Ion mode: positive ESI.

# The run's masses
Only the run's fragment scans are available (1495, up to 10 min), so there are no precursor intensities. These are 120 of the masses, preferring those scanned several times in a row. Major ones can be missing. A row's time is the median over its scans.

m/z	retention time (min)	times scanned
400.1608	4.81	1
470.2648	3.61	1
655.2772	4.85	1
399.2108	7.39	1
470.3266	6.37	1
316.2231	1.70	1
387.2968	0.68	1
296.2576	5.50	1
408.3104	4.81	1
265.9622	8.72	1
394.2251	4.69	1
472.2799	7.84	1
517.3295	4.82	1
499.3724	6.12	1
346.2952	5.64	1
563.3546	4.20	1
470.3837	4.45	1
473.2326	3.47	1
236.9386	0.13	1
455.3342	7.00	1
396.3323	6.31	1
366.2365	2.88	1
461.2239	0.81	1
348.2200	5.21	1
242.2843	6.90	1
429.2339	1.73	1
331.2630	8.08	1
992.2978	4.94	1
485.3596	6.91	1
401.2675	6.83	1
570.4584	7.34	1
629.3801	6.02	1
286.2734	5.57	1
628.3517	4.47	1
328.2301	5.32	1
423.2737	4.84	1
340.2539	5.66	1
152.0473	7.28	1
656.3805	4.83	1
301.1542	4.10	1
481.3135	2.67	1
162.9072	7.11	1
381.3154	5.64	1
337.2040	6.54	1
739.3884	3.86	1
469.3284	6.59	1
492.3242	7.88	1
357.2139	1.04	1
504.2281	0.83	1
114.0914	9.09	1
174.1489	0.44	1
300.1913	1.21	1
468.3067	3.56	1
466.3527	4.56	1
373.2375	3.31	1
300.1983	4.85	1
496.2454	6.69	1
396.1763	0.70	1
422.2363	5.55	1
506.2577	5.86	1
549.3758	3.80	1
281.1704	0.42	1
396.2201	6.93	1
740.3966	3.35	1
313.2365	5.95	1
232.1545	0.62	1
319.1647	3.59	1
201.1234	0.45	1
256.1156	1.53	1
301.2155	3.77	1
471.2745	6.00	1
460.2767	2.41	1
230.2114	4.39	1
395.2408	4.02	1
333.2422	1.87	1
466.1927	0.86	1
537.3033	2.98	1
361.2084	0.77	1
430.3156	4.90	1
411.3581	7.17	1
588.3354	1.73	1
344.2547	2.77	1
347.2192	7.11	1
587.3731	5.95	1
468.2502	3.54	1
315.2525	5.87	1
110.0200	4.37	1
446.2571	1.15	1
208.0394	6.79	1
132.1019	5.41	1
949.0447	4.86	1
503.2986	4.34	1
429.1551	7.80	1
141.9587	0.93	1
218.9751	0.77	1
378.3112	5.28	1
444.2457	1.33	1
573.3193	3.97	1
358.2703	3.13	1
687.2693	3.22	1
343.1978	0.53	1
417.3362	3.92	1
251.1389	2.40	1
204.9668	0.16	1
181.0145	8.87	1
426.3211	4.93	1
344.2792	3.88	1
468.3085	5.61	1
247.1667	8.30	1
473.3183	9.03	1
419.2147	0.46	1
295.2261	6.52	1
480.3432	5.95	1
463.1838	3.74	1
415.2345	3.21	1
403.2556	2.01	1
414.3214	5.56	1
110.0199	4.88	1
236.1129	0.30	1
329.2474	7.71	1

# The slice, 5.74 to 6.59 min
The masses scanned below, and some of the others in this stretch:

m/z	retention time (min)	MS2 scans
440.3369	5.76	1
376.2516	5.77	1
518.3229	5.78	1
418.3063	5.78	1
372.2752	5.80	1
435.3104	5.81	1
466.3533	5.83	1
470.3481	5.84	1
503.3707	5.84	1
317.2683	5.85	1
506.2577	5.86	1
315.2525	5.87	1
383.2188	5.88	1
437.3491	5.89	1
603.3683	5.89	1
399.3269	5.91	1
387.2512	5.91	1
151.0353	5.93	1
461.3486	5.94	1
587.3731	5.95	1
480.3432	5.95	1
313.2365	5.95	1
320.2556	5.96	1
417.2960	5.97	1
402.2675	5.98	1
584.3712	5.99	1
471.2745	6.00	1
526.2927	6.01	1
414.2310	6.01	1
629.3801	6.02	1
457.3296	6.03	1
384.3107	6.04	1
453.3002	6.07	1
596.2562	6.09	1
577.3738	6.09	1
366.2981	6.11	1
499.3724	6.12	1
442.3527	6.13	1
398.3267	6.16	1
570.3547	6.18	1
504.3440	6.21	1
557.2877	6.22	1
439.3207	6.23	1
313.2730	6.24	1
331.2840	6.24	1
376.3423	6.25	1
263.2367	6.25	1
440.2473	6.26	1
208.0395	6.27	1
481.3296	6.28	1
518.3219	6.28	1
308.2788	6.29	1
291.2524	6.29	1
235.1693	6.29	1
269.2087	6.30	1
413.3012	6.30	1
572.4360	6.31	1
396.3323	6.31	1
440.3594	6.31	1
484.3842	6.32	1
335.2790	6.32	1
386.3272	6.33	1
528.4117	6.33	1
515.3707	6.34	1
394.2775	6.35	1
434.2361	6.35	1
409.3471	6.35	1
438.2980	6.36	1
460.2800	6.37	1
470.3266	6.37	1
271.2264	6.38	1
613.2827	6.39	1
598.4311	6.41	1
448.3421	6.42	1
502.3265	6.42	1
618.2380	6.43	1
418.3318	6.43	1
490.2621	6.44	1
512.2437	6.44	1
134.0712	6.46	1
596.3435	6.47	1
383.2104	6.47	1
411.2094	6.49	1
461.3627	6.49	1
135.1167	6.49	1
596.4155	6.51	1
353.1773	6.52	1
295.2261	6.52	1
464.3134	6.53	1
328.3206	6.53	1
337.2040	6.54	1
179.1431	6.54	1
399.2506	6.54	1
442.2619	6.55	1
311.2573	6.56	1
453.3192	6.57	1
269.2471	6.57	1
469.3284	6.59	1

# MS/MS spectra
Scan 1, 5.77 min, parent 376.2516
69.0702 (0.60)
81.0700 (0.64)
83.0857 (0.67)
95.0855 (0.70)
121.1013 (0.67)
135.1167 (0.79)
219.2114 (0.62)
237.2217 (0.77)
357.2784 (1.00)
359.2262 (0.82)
Composition C19H38NO4S+; not identified further. A better scan would help confirm this. Estimated probability 0.91.
Fragment ions:
- 359.2262 C19H35O4S+
- 237.2217 C16H29O+
- 219.2114 C16H27+
- 135.1167 C10H15+
- 121.1013 C9H13+
- 95.0855 C7H11+
- 83.0857 C6H11+
- 81.0700 C6H9+
- 69.0702 C5H9+

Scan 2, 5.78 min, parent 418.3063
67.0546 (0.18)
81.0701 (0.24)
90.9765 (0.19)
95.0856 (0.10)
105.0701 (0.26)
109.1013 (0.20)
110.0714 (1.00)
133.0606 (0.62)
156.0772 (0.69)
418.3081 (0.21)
C24H40N3O3+; most likely C24H39N3O3 as [M+H]+. No structure assigned. Estimated probability 0.81.
Structure candidates for C24H39N3O3 [M+H]+, most likely first:
- His-C18:2, CCCCCC=CCC=CCCCCCCCC(=O)NC(Cc1ncc[nH]1)C(=O)O 0.05
- not listed 0.95
Fragment ions:
- 418.3081 C24H40N3O3+ (precursor)
- 156.0772 C6H10N3O2+
- 133.0606 C4H9N2O3+
- 110.0714 C5H8N3+
- 109.1013 C8H13+
- 105.0701 C8H9+
- 95.0856 C7H11+
- 81.0701 C6H9+
- 67.0546 C5H7+

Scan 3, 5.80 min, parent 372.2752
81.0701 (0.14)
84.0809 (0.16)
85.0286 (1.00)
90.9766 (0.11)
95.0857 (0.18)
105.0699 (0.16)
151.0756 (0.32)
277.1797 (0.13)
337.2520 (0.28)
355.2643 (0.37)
C20H38NO5+; most likely C20H34O5 as [M+NH4]+. No structure assigned. A better scan would help confirm this. Estimated probability 0.82.
Fragment ions:
- 277.1797 C17H25O3+
- 151.0756 C9H11O2+
- 105.0699 C8H9+
- 95.0857 C7H11+
- 85.0286 C4H5O2+
- 81.0701 C6H9+

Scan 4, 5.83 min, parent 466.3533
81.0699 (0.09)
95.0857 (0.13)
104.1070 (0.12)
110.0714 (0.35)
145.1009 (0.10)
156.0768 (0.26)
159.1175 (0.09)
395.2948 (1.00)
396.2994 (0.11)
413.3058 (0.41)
Tentatively CC(=CCCC(C)C1CCC2C3C(O)CC4CC(O)CCC4(C)C3CC(O)C12C)C(=O)O (C27H44O5, [M+NH4]+). Estimated probability 0.51. Class: Steroids and steroid derivatives.
Structure candidates for C27H44O5 [M+NH4]+, most likely first:
- CC(=CCCC(C)C1CCC2C3C(O)CC4CC(O)CCC4(C)C3CC(O)C12C)C(=O)O 0.51
- C=CCC(CC(C)C1CCC2C3C(O)CC4CC(O)CCC4(C)C3CC(O)C12C)C(=O)O 0.08
- C=CCC1C(O)C2C(CC(O)C3(C)C(C(C)CCC(=O)O)CCC23)C2(C)CCC(O)CC12 0.07
- not listed 0.34
Fragment ions:
- 413.3058 C27H41O3+
- 395.2948 C27H39O2+
- 159.1175 C12H15+
- 145.1009 C11H13+
- 95.0857 C7H11+
- 81.0699 C6H9+

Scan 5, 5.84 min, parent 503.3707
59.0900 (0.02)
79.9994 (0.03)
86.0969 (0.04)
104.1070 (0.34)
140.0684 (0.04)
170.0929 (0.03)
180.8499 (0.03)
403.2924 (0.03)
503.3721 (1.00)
Fragments with one fitting formula: 104.1070 C5H14NO+, 86.0969 C5H12N+. Often a marker: 104.1070 (choline); isomers are possible.

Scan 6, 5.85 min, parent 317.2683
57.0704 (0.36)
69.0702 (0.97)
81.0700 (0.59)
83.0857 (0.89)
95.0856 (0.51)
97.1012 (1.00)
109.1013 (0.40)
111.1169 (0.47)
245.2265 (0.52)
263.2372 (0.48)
Likely 9,10-Dihydroxystearic acid, CCCCCCCCC(O)C(O)CCCCCCCC(=O)O or a close isomer (C18H36O4, [M+H]+). Estimated probability 0.83. Class: Fatty Acyls.
Fragment ions:
- 263.2372 C18H31O+
- 245.2265 C18H29+
- 111.1169 C8H15+
- 109.1013 C8H13+
- 97.1012 C7H13+
- 95.0856 C7H11+
- 83.0857 C6H11+
- 81.0700 C6H9+
- 69.0702 C5H9+
- 57.0704 C4H9+

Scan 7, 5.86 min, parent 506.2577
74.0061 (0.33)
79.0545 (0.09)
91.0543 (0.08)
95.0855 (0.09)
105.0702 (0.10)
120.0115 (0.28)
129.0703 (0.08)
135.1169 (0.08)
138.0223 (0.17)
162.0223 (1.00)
Ranked ion formulas (unconfirmed): C27H40NO6S+ 0.72. Under C27H40NO6S+: assigned product ions: 162.0223 C5H8NO3S+, 138.0223 C3H8NO3S+, 135.1169 C10H15+, 129.0703 C10H9+, 120.0115 C3H6NO2S+, 105.0702 C8H9+, 95.0855 C7H11+, 91.0543 C7H7+, 79.0545 C6H7+, 74.0061 C2H4NS+.

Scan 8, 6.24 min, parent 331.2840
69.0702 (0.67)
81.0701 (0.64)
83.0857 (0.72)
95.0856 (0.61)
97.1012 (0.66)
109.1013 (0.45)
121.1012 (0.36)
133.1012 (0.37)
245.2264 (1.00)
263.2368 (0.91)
C19H39O4+; most likely C19H38O4 as [M+H]+. No structure assigned. Estimated probability 0.99. Class: Fatty Acyls.
Structure candidates for C19H38O4 [M+H]+, most likely first:
- methyl 9,18-dihydroxyoctadecanoate, COC(=O)CCCCCCCC(O)CCCCCCCCCO 0.18
- methyl 10,18-dihydroxyoctadecanoate, COC(=O)CCCCCCCCC(O)CCCCCCCCO 0.16
- methyl 9,10-dihydroxyoctadecanoate, CCCCCCCCC(O)C(O)CCCCCCCC(=O)OC 0.04
- not listed 0.62
Fragment ions:
- 263.2368 C18H31O+
- 245.2264 C18H29+
- 133.1012 C10H13+
- 121.1012 C9H13+
- 109.1013 C8H13+
- 97.1012 C7H13+
- 95.0856 C7H11+
- 83.0857 C6H11+
- 81.0701 C6H9+
- 69.0702 C5H9+

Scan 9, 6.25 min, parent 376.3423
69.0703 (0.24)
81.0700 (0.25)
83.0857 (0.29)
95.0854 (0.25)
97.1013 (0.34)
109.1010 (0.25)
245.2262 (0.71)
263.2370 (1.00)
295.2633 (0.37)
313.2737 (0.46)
C21H46NO4+; most likely C21H42O4 as [M+NH4]+. No structure assigned. Estimated probability 0.96. Class: Fatty Acyls.
Structure candidates for C21H42O4 [M+NH4]+, most likely first:
- methyl 9,10-dimethoxyoctadecanoate, CCCCCCCCC(OC)C(CCCCCCCC(=O)OC)OC 0.06
- CCCCCCC(CCC(CCCCCCCC(=O)OC)OC)OC (in silico) 0.05
- not listed 0.89
Fragment ions:
- 313.2737 C19H37O3+
- 295.2633 C19H35O2+
- 263.2370 C18H31O+
- 245.2262 C18H29+
- 109.1010 C8H13+
- 97.1013 C7H13+
- 95.0854 C7H11+
- 83.0857 C6H11+
- 81.0700 C6H9+
- 69.0703 C5H9+

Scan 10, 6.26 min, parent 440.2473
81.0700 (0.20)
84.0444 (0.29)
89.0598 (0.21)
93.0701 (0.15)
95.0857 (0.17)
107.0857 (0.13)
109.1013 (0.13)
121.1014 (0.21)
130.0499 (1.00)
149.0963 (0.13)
Ion formula probably C23H38NO5S+. Estimated probability 0.66.
Fragment ions:
- 149.0963 C10H13O+
- 130.0499 C5H8NO3+
- 121.1014 C9H13+
- 109.1013 C8H13+
- 107.0857 C8H11+
- 95.0857 C7H11+
- 93.0701 C7H9+
- 84.0444 C4H6NO+
- 81.0700 C6H9+

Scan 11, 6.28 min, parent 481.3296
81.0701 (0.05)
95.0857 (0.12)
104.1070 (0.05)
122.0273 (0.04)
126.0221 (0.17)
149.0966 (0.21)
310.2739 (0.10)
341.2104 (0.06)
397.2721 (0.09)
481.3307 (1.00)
Ion formula probably C29H46NaO4+. Another ion of the same compound would help confirm this. Estimated probability 0.78.
Fragment ions:
- 481.3307 C29H46NaO4+ (precursor)
- 397.2721 C24H38NaO3+
- 149.0966 C10H13O+
- 95.0857 C7H11+
- 81.0701 C6H9+

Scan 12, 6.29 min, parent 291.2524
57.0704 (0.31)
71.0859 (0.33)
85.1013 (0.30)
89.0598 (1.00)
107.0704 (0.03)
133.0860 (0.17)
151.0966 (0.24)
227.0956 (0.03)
Likely 2-[2-(2-decoxyethoxy)ethoxy]ethanol, CCCCCCCCCCOCCOCCOCCO or a close isomer (C16H34O4, [M+H]+). Estimated probability 0.73. Class: Organooxygen compounds.
Fragment ions:
- 151.0966 C6H15O4+
- 85.1013 C6H13+
- 71.0859 C5H11+
- 57.0704 C4H9+

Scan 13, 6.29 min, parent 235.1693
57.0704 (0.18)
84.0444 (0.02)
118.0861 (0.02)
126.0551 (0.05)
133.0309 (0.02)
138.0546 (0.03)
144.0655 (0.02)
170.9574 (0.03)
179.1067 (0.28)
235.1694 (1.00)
Tentatively 3,5-Ditert-butyl-4-hydroxybenzaldehyde, CC(C)(C)c1cc(C=O)cc(C(C)(C)C)c1O (C15H22O2, [M+H]+). A better scan would help confirm this. Estimated probability 0.65.
Structure candidates for C15H22O2 [M+H]+, most likely first:
- 3,5-Ditert-butyl-4-hydroxybenzaldehyde, CC(C)(C)c1cc(C=O)cc(C(C)(C)C)c1O 0.65
- 3,5-Di-tert-butylsalicylaldehyde, CC(C)(C)c1cc(C=O)c(O)c(C(C)(C)C)c1 0.17
- 3,5-Di-tert-butylbenzoic acid, CC(C)(C)c1cc(C(=O)O)cc(C(C)(C)C)c1 0.03
- not listed 0.15
Fragment ions:
- 235.1694 C15H23O2+ (precursor)
- 179.1067 C11H15O2+
- 57.0704 C4H9+

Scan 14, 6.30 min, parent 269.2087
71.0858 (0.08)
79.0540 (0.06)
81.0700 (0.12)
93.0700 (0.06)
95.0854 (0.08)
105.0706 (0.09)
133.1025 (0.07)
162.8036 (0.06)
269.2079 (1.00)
[M+Na]+ of C14H30O3; a weak lead is 2-(2-decoxyethoxy)ethanol, CCCCCCCCCCOCCOCCO or something close to it. Estimated probability 0.63. Class: Organooxygen compounds. Another ion of the same compound would help confirm this.
Fragment ions:
- 269.2079 C14H30NaO3+ (precursor)
- 95.0854 C7H11+
- 93.0700 C7H9+
- 81.0700 C6H9+
- 79.0540 C6H7+
- 71.0858 C5H11+

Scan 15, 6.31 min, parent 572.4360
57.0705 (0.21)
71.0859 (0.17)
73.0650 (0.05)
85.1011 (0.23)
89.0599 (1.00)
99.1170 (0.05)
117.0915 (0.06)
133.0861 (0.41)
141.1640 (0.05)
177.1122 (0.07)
[M+NH4]+ of C28H58O10; a weak lead is CCCCCCCCCCOCCOCCOCCOCCOCCOCCOCCOCCOCCO or something close to it. Estimated probability 0.53. Class: Organooxygen compounds.
Fragment ions:
- 177.1122 C8H17O4+
- 141.1640 C10H21+
- 133.0861 C6H13O3+
- 117.0915 C6H13O2+
- 99.1170 C7H15+
- 89.0599 C4H9O2+
- 85.1011 C6H13+
- 73.0650 C4H9O+
- 71.0859 C5H11+
- 57.0705 C4H9+

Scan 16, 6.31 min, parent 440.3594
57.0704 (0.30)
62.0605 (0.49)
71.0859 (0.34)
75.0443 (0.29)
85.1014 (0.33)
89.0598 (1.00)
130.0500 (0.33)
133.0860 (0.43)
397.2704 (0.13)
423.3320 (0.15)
Ion formula probably C22H50NO7+. Estimated probability 0.89. Class: Organooxygen compounds. A better scan would help confirm this.
Fragment ions:
- 423.3320 C22H47O7+
- 133.0860 C6H13O3+
- 89.0598 C4H9O2+
- 85.1014 C6H13+
- 75.0443 C3H7O2+
- 71.0859 C5H11+
- 57.0704 C4H9+

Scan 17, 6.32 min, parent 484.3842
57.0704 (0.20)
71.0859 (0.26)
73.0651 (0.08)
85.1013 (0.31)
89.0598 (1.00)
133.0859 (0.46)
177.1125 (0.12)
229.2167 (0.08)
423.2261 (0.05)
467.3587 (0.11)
[M+NH4]+ of C24H50O8; a weak lead is CCCCCCCCCCOCCOCCOCCOCCOCCOCCOCCO or something close to it. Estimated probability 0.67. Class: Organooxygen compounds.
Fragment ions:
- 467.3587 C24H51O8+
- 229.2167 C14H29O2+
- 177.1125 C8H17O4+
- 133.0859 C6H13O3+
- 89.0598 C4H9O2+
- 85.1013 C6H13+
- 73.0651 C4H9O+
- 71.0859 C5H11+
- 57.0704 C4H9+

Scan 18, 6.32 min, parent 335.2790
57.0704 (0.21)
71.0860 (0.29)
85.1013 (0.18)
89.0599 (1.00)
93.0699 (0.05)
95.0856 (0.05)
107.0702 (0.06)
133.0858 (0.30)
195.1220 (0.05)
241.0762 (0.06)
[M+H]+ of C18H38O5; a weak lead is 2-[2-[2-(2-decoxyethoxy)ethoxy]ethoxy]ethanol, CCCCCCCCCCOCCOCCOCCOCCO or something close to it. Estimated probability 0.68. Class: Organooxygen compounds.
Fragment ions:
- 195.1220 C8H19O5+
- 107.0702 C4H11O3+
- 95.0856 C7H11+
- 93.0699 C7H9+
- 85.1013 C6H13+
- 71.0860 C5H11+
- 57.0704 C4H9+

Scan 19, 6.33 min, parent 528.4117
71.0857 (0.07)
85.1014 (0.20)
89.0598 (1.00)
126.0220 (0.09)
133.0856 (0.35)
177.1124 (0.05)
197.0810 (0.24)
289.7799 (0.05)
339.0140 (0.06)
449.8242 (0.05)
[M+NH4]+ of C26H54O9; a weak lead is CCCCCCCCCCOCCOCCOCCOCCOCCOCCOCCOCCO or something close to it. Estimated probability 0.67. Class: Organooxygen compounds.
Fragment ions:
- 197.0810 C10H13O4+
- 177.1124 C8H17O4+
- 133.0856 C6H13O3+
- 89.0598 C4H9O2+
- 85.1014 C6H13+
- 71.0857 C5H11+

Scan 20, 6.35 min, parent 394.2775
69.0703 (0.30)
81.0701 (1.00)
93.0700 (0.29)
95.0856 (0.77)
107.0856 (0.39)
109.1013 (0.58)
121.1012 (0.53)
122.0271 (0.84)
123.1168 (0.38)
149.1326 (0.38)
Tentatively S-geranylgeranyl-cysteine, CC(C)=CCCC(C)=CCCC(C)=CCCC(C)=CCSCC(N)C(=O)O (C23H39NO2S, [M+H]+). Estimated probability 0.59. Class: Prenol lipids.
Structure candidates for C23H39NO2S [M+H]+, most likely first:
- S-geranylgeranyl-cysteine, CC(C)=CCCC(C)=CCCC(C)=CCCC(C)=CCSCC(N)C(=O)O 0.59
- CC(C)=CCCC(C)=CCC(C=C(C)CCC=C(C)C)SCC(N)C(=O)O 0.06
- CC(C)=CCCC(C)=CCCC(C)=CCCC(C)=CCNC(CS)C(=O)O 0.05
- CC(C)=CCCC(C)=CCCC(C)=CCCC(C)=CCOC(=O)C(N)CS 0.03
- not listed 0.27
Fragment ions:
- 149.1326 C11H17+
- 123.1168 C9H15+
- 122.0271 C3H8NO2S+
- 121.1012 C9H13+
- 109.1013 C8H13+
- 107.0856 C8H11+
- 95.0856 C7H11+
- 93.0700 C7H9+
- 81.0701 C6H9+
- 69.0703 C5H9+

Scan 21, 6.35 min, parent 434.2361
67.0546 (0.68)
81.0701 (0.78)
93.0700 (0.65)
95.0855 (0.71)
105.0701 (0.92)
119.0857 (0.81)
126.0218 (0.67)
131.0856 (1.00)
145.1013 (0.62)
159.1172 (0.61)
A weak lead: FA 22:7 amide of taurine, C24H35NO4S, [M+H]+. A better scan would help confirm this. Estimated probability 0.73.
Fragment ions:
- 159.1172 C12H15+
- 145.1013 C11H13+
- 131.0856 C10H11+
- 126.0218 C2H8NO3S+
- 119.0857 C9H11+
- 105.0701 C8H9+
- 95.0855 C7H11+
- 93.0700 C7H9+
- 81.0701 C6H9+
- 67.0546 C5H7+

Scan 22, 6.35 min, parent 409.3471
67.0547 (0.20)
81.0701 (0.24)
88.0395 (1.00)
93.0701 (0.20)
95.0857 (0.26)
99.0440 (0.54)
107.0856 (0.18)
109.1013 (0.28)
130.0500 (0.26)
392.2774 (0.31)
Composition C29H45O+; not identified further. A better scan would help confirm this. Some main peaks are unassigned, so the spectrum may be mixed.

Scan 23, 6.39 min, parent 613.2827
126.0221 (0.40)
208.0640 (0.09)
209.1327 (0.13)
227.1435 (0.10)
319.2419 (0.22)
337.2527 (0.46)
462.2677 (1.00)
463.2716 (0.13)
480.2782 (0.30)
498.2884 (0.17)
Composition C26H49N2O10S2+; not identified further.

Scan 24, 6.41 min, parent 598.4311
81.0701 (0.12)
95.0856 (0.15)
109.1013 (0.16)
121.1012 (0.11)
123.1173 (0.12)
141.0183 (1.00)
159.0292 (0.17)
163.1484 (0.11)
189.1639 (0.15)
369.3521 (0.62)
Ion formula probably C33H60NO8+. Estimated probability 0.59.
Fragment ions:
- 369.3521 C27H45+
- 189.1639 C14H21+
- 163.1484 C12H19+
- 159.0292 C6H7O5+
- 141.0183 C6H5O4+
- 123.1173 C9H15+
- 121.1012 C9H13+
- 109.1013 C8H13+
- 95.0856 C7H11+
- 81.0701 C6H9+

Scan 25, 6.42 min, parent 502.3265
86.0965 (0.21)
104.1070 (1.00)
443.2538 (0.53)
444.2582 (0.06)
C24H50NNaO6P+; most likely C24H50NO6P as [M+Na]+. No structure assigned. Estimated probability 1.00. Class: Glycerophospholipids.
Fragment ions:
- 443.2538 C21H41NaO6P+
- 104.1070 C5H14NO+
- 86.0965 C5H12N+

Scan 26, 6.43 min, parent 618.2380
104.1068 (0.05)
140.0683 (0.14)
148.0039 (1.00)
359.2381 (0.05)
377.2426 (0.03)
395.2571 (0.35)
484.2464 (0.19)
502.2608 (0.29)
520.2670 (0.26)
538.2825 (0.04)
[M+Na]+ of C26H45NO10S2; a weak lead is 3-Sulfocholyltaurine, CC(CCC(=O)NCCS(=O)(=O)O)C1CCC2C3C(O)CC4CC(OS(=O)(=O)O)CCC4(C)C3CC(O)C12C or something close to it. Estimated probability 0.51. Class: Steroids and steroid derivatives.
Structure candidates for C26H45NO10S2 [M+Na]+, most likely first:
- 3-Sulfocholyltaurine, CC(CCC(=O)NCCS(=O)(=O)O)C1CCC2C3C(O)CC4CC(OS(=O)(=O)O)CCC4(C)C3CC(O)C12C 0.14
- CC(CCC(=O)NCCS(=O)(=O)O)C1CCC2C3C(OS(=O)(=O)O)CC4CC(O)CCC4(C)C3CC(O)C12C 0.09
- CC(CCC(=O)NCCS(=O)(=O)O)C1CCC2C3C(OS(=O)(=O)O)C(O)C4CC(O)CCC4(C)C3CCC12C 0.07
- not listed 0.70
Fragment ions:
- 538.2825 C26H45NNaO7S+
- 502.2608 C22H41NNaO10+
- 359.2381 C21H36NaOS+
- 140.0683 C5H11NNaO2+
- 104.1068 C5H14NO+

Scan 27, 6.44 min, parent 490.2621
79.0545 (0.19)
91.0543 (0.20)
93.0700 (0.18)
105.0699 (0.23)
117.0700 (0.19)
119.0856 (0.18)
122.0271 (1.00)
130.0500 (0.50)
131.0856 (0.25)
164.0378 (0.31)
Ranked ion formulas (unconfirmed): C27H40NO5S+ 0.83. Under C27H40NO5S+: assigned ions: 164.0378 C5H10NO3S+, 131.0856 C10H11+, 130.0500 C5H8NO3+, 122.0271 C3H8NO2S+, 119.0856 C9H11+, 117.0700 C9H9+, 105.0699 C8H9+, 93.0700 C7H9+, 91.0543 C7H7+, 79.0545 C6H7+.

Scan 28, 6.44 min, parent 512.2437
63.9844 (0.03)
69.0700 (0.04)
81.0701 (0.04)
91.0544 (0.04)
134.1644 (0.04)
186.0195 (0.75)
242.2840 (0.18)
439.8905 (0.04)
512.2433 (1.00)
Fragments with one fitting formula: 91.0544 C7H7+, 81.0701 C6H9+, 69.0700 C5H9+.

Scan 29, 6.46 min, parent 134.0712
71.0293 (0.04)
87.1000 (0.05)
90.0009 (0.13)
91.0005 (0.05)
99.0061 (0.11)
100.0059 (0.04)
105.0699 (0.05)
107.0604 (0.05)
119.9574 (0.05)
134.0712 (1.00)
Composition C7H8N3+; not identified further. A better scan would help confirm this.

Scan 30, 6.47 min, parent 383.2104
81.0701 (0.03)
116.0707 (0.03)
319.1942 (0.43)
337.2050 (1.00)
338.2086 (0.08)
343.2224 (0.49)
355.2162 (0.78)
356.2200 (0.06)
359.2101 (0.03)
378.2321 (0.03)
Losses from the precursor: CO to 355.2162, CH2O2 to 337.2050, CH2O2 + H2O to 319.1942.

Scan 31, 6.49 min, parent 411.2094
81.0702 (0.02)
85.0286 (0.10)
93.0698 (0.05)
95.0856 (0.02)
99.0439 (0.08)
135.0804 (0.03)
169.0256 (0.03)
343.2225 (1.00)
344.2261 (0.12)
Fragments with one fitting formula: 99.0439 C5H7O2+, 85.0286 C4H5O2+.

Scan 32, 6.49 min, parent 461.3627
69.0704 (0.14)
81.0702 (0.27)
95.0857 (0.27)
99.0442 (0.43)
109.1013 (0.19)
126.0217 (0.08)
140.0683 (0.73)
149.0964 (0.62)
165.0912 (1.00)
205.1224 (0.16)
C29H49O4+; most likely C29H48O4 as [M+H]+. No structure assigned. Estimated probability 0.77.
Structure candidates for C29H48O4 [M+H]+, most likely first:
- 13'-carboxy-alpha-tocopherol, Cc1c(C)c2c(c(C)c1O)CCC(C)(CCCC(C)CCCC(C)CCCC(C)C(=O)O)O2 0.32
- CC(=O)OCCCOc1c(C)c(C)c2c(c1C)CCC(C)(CCCC(C)CCCC(C)C)O2 0.09
- CCCC(Oc1c(C)c(C)c2c(c1C)CCC(C)(CCCC(C)CCCC(C)C)O2)C(=O)O 0.03
- not listed 0.56
Fragment ions:
- 205.1224 C13H17O2+
- 165.0912 C10H13O2+
- 149.0964 C10H13O+
- 109.1013 C8H13+
- 99.0442 C5H7O2+
- 95.0857 C7H11+
- 81.0702 C6H9+
- 69.0704 C5H9+

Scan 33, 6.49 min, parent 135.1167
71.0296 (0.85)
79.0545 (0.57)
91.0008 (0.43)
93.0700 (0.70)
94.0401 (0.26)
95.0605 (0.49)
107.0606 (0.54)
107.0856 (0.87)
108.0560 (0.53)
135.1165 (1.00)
Composition C10H15+; not identified further. Possibly formed in the source.

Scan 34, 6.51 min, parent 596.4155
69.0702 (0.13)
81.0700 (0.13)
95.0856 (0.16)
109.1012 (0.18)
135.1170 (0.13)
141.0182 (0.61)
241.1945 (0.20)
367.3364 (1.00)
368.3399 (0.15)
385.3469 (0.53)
C33H58NO8+; most likely C33H54O8 as [M+NH4]+. No structure assigned. Estimated probability 0.71.
Fragment ions:
- 385.3469 C27H45O+
- 367.3364 C27H43+
- 241.1945 C18H25+
- 141.0182 C6H5O4+
- 135.1170 C10H15+
- 109.1012 C8H13+
- 95.0856 C7H11+
- 81.0700 C6H9+
- 69.0702 C5H9+

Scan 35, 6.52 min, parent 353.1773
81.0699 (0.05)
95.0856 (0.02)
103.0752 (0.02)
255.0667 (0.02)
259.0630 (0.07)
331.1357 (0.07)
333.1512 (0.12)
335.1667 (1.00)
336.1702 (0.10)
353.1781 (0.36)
Losses from the precursor: H2O to 335.1667. Fragments with one fitting formula: 81.0699 C6H9+. Ranked ion formulas (unconfirmed): C19H29O4S+ 0.12.

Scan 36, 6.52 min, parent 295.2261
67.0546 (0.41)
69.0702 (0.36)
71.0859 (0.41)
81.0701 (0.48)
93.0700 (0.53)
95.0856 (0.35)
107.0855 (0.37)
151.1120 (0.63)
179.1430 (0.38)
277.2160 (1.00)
C18H31O3+; most likely C18H30O3 as [M+H]+. No structure assigned. Estimated probability 0.99. Class: Fatty Acyls.
Fragment ions:
- 277.2160 C18H29O2+
- 179.1430 C12H19O+
- 151.1120 C10H15O+
- 107.0855 C8H11+
- 95.0856 C7H11+
- 93.0700 C7H9+
- 81.0701 C6H9+
- 71.0859 C5H11+
- 69.0702 C5H9+
- 67.0546 C5H7+

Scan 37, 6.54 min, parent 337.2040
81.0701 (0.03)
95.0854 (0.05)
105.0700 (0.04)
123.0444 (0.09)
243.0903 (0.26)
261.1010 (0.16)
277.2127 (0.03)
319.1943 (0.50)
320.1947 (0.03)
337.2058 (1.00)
Losses from the precursor: H2O to 319.1943. Fragments with one fitting formula: 123.0444 C7H7O2+, 105.0700 C8H9+, 95.0854 C7H11+, 81.0701 C6H9+.

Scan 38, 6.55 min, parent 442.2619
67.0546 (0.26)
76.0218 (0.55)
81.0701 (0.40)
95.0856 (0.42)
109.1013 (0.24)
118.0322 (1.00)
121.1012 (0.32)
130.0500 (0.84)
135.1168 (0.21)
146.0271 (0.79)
C23H40NO5S+; most likely C23H39NO5S as [M+H]+. No structure assigned. Estimated probability 0.85. Class: Carboxylic acids and derivatives.
Fragment ions:
- 146.0271 C5H8NO2S+
- 135.1168 C10H15+
- 130.0500 C5H8NO3+
- 121.1012 C9H13+
- 118.0322 C4H8NOS+
- 109.1013 C8H13+
- 95.0856 C7H11+
- 81.0701 C6H9+
- 76.0218 C2H6NS+
- 67.0546 C5H7+

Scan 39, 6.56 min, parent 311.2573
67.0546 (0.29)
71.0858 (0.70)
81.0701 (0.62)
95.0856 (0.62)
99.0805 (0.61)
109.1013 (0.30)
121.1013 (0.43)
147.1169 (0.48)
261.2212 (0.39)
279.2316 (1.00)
A weak lead: FA 18:2;O methyl ester, C19H34O3, [M+H]+. Estimated probability 0.66.
Fragment ions:
- 279.2316 C18H31O2+
- 261.2212 C18H29O+
- 147.1169 C11H15+
- 121.1013 C9H13+
- 109.1013 C8H13+
- 99.0805 C6H11O+
- 95.0856 C7H11+
- 81.0701 C6H9+
- 71.0858 C5H11+
- 67.0546 C5H7+

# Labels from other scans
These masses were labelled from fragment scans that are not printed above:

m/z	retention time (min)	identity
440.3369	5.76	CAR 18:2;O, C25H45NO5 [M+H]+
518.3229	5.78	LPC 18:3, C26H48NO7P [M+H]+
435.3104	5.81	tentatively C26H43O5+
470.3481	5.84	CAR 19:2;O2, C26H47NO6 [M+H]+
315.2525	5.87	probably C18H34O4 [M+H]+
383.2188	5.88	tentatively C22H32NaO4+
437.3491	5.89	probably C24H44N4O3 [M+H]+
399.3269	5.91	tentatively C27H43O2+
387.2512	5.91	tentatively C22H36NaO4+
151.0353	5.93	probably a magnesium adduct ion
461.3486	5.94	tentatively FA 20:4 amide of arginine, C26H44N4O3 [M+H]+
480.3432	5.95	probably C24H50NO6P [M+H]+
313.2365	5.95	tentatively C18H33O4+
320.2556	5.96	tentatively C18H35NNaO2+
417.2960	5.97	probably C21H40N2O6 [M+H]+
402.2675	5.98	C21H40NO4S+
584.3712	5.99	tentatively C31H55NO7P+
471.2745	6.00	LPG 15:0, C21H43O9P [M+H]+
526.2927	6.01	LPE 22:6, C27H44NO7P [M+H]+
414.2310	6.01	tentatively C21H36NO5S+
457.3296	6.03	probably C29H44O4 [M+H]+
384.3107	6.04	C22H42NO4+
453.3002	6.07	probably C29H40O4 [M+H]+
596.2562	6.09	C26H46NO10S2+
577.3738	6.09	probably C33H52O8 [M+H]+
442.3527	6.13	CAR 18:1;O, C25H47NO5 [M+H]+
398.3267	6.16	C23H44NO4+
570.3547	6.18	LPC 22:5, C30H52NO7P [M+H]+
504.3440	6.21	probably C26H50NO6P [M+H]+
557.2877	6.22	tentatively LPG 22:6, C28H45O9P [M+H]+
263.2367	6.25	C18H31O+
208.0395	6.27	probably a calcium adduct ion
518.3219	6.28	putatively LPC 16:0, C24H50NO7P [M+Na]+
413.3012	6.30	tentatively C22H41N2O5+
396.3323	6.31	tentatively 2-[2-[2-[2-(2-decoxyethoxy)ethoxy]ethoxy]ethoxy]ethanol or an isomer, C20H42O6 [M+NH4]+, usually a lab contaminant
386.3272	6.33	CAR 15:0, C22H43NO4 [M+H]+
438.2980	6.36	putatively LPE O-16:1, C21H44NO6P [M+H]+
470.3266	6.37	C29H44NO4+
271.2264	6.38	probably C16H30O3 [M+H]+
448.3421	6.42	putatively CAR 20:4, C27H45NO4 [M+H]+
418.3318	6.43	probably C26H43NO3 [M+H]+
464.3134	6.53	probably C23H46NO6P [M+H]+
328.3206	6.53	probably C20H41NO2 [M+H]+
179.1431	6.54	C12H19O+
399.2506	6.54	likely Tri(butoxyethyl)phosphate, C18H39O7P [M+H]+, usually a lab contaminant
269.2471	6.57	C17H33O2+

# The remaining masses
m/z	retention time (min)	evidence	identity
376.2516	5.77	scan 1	probably C19H38NO4S+
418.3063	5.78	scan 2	probably C24H39N3O3 [M+H]+
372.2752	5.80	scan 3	probably C20H34O5 [M+NH4]+
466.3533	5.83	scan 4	tentatively CC(=CCCC(C)C1CCC2C3C(O)CC4CC(O)CCC4(C)C3CC(O)C12C)C(=O)O, C27H44O5 [M+NH4]+
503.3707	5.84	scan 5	no label
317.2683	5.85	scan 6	likely 9,10-Dihydroxystearic acid or an isomer, C18H36O4 [M+H]+
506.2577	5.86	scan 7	no label
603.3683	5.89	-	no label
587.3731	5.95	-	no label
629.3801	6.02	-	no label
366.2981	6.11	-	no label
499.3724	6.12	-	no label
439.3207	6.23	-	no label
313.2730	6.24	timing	probably [M+H-H2O]+ of the molecule that gives 331.2840 (C19H38O4)
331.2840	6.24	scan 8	probably C19H38O4 [M+H]+
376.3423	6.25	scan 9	probably C21H42O4 [M+NH4]+
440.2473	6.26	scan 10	tentatively C23H38NO5S+
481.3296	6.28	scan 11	tentatively C29H46NaO4+
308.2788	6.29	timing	probably [M+NH4]+ of the molecule that gives 291.2524 (likely 2-[2-(2-decoxyethoxy)ethoxy]ethanol or an isomer), usually a lab contaminant
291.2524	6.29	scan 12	likely 2-[2-(2-decoxyethoxy)ethoxy]ethanol or an isomer, C16H34O4 [M+H]+, usually a lab contaminant
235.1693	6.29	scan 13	tentatively 3,5-Ditert-butyl-4-hydroxybenzaldehyde, C15H22O2 [M+H]+, usually a lab contaminant
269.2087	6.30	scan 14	tentatively 2-(2-decoxyethoxy)ethanol or an isomer, C14H30O3 [M+Na]+, usually a lab contaminant
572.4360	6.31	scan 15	tentatively CCCCCCCCCCOCCOCCOCCOCCOCCOCCOCCOCCOCCO or an isomer, C28H58O10 [M+NH4]+, usually a lab contaminant
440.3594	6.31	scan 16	tentatively C22H50NO7+, in a PEG-type series, so probably a contaminant
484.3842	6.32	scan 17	tentatively CCCCCCCCCCOCCOCCOCCOCCOCCOCCOCCO or an isomer, C24H50O8 [M+NH4]+, usually a lab contaminant
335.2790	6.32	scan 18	tentatively 2-[2-[2-(2-decoxyethoxy)ethoxy]ethoxy]ethanol or an isomer, C18H38O5 [M+H]+, usually a lab contaminant
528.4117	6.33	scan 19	tentatively CCCCCCCCCCOCCOCCOCCOCCOCCOCCOCCOCCO or an isomer, C26H54O9 [M+NH4]+, usually a lab contaminant
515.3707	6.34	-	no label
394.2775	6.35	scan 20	tentatively S-geranylgeranyl-cysteine, C23H39NO2S [M+H]+
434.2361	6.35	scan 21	tentatively FA 22:7 amide of taurine, C24H35NO4S [M+H]+
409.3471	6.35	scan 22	probably C29H45O+ (the spectrum may be mixed)
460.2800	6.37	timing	probably [M+Na]+ of the molecule that gives 438.2980 (putatively LPE O-16:1)
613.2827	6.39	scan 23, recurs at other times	probably C26H49N2O10S2+ (perhaps background, or a peak's tail)
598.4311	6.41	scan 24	tentatively C33H60NO8+
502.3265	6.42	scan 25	probably C24H50NO6P [M+Na]+
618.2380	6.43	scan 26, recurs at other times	tentatively 3-Sulfocholyltaurine or an isomer, C26H45NO10S2 [M+Na]+ (perhaps background, or a peak's tail)
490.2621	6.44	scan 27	no label
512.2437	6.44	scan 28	no label
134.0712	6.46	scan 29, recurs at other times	probably C7H8N3+ (perhaps background, or a peak's tail)
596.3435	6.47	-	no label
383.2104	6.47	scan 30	no label
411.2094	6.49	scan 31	no label
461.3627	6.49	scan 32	probably C29H48O4 [M+H]+
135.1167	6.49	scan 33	probably C10H15+
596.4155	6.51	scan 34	probably C33H54O8 [M+NH4]+
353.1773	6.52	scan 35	no label
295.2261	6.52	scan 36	probably C18H30O3 [M+H]+
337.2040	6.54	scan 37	no label
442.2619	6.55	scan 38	probably C23H39NO5S [M+H]+
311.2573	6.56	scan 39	tentatively FA 18:2;O methyl ester, C19H34O3 [M+H]+
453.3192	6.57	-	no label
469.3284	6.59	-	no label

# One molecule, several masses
- At 6.24 min, 2 masses probably come from one molecule, C19H38O4: 331.2840 [M+H]+ and 313.2730 [M+H-H2O]+.
- At 6.29 min, 2 masses probably come from one molecule, likely 2-[2-(2-decoxyethoxy)ethoxy]ethanol or an isomer (C16H34O4), usually a lab contaminant: 291.2524 [M+H]+ and 308.2788 [M+NH4]+.
- At 6.36 min, 2 masses probably come from one molecule, putatively LPE O-16:1 (C21H44NO6P): 438.2980 [M+H]+ and 460.2800 [M+Na]+.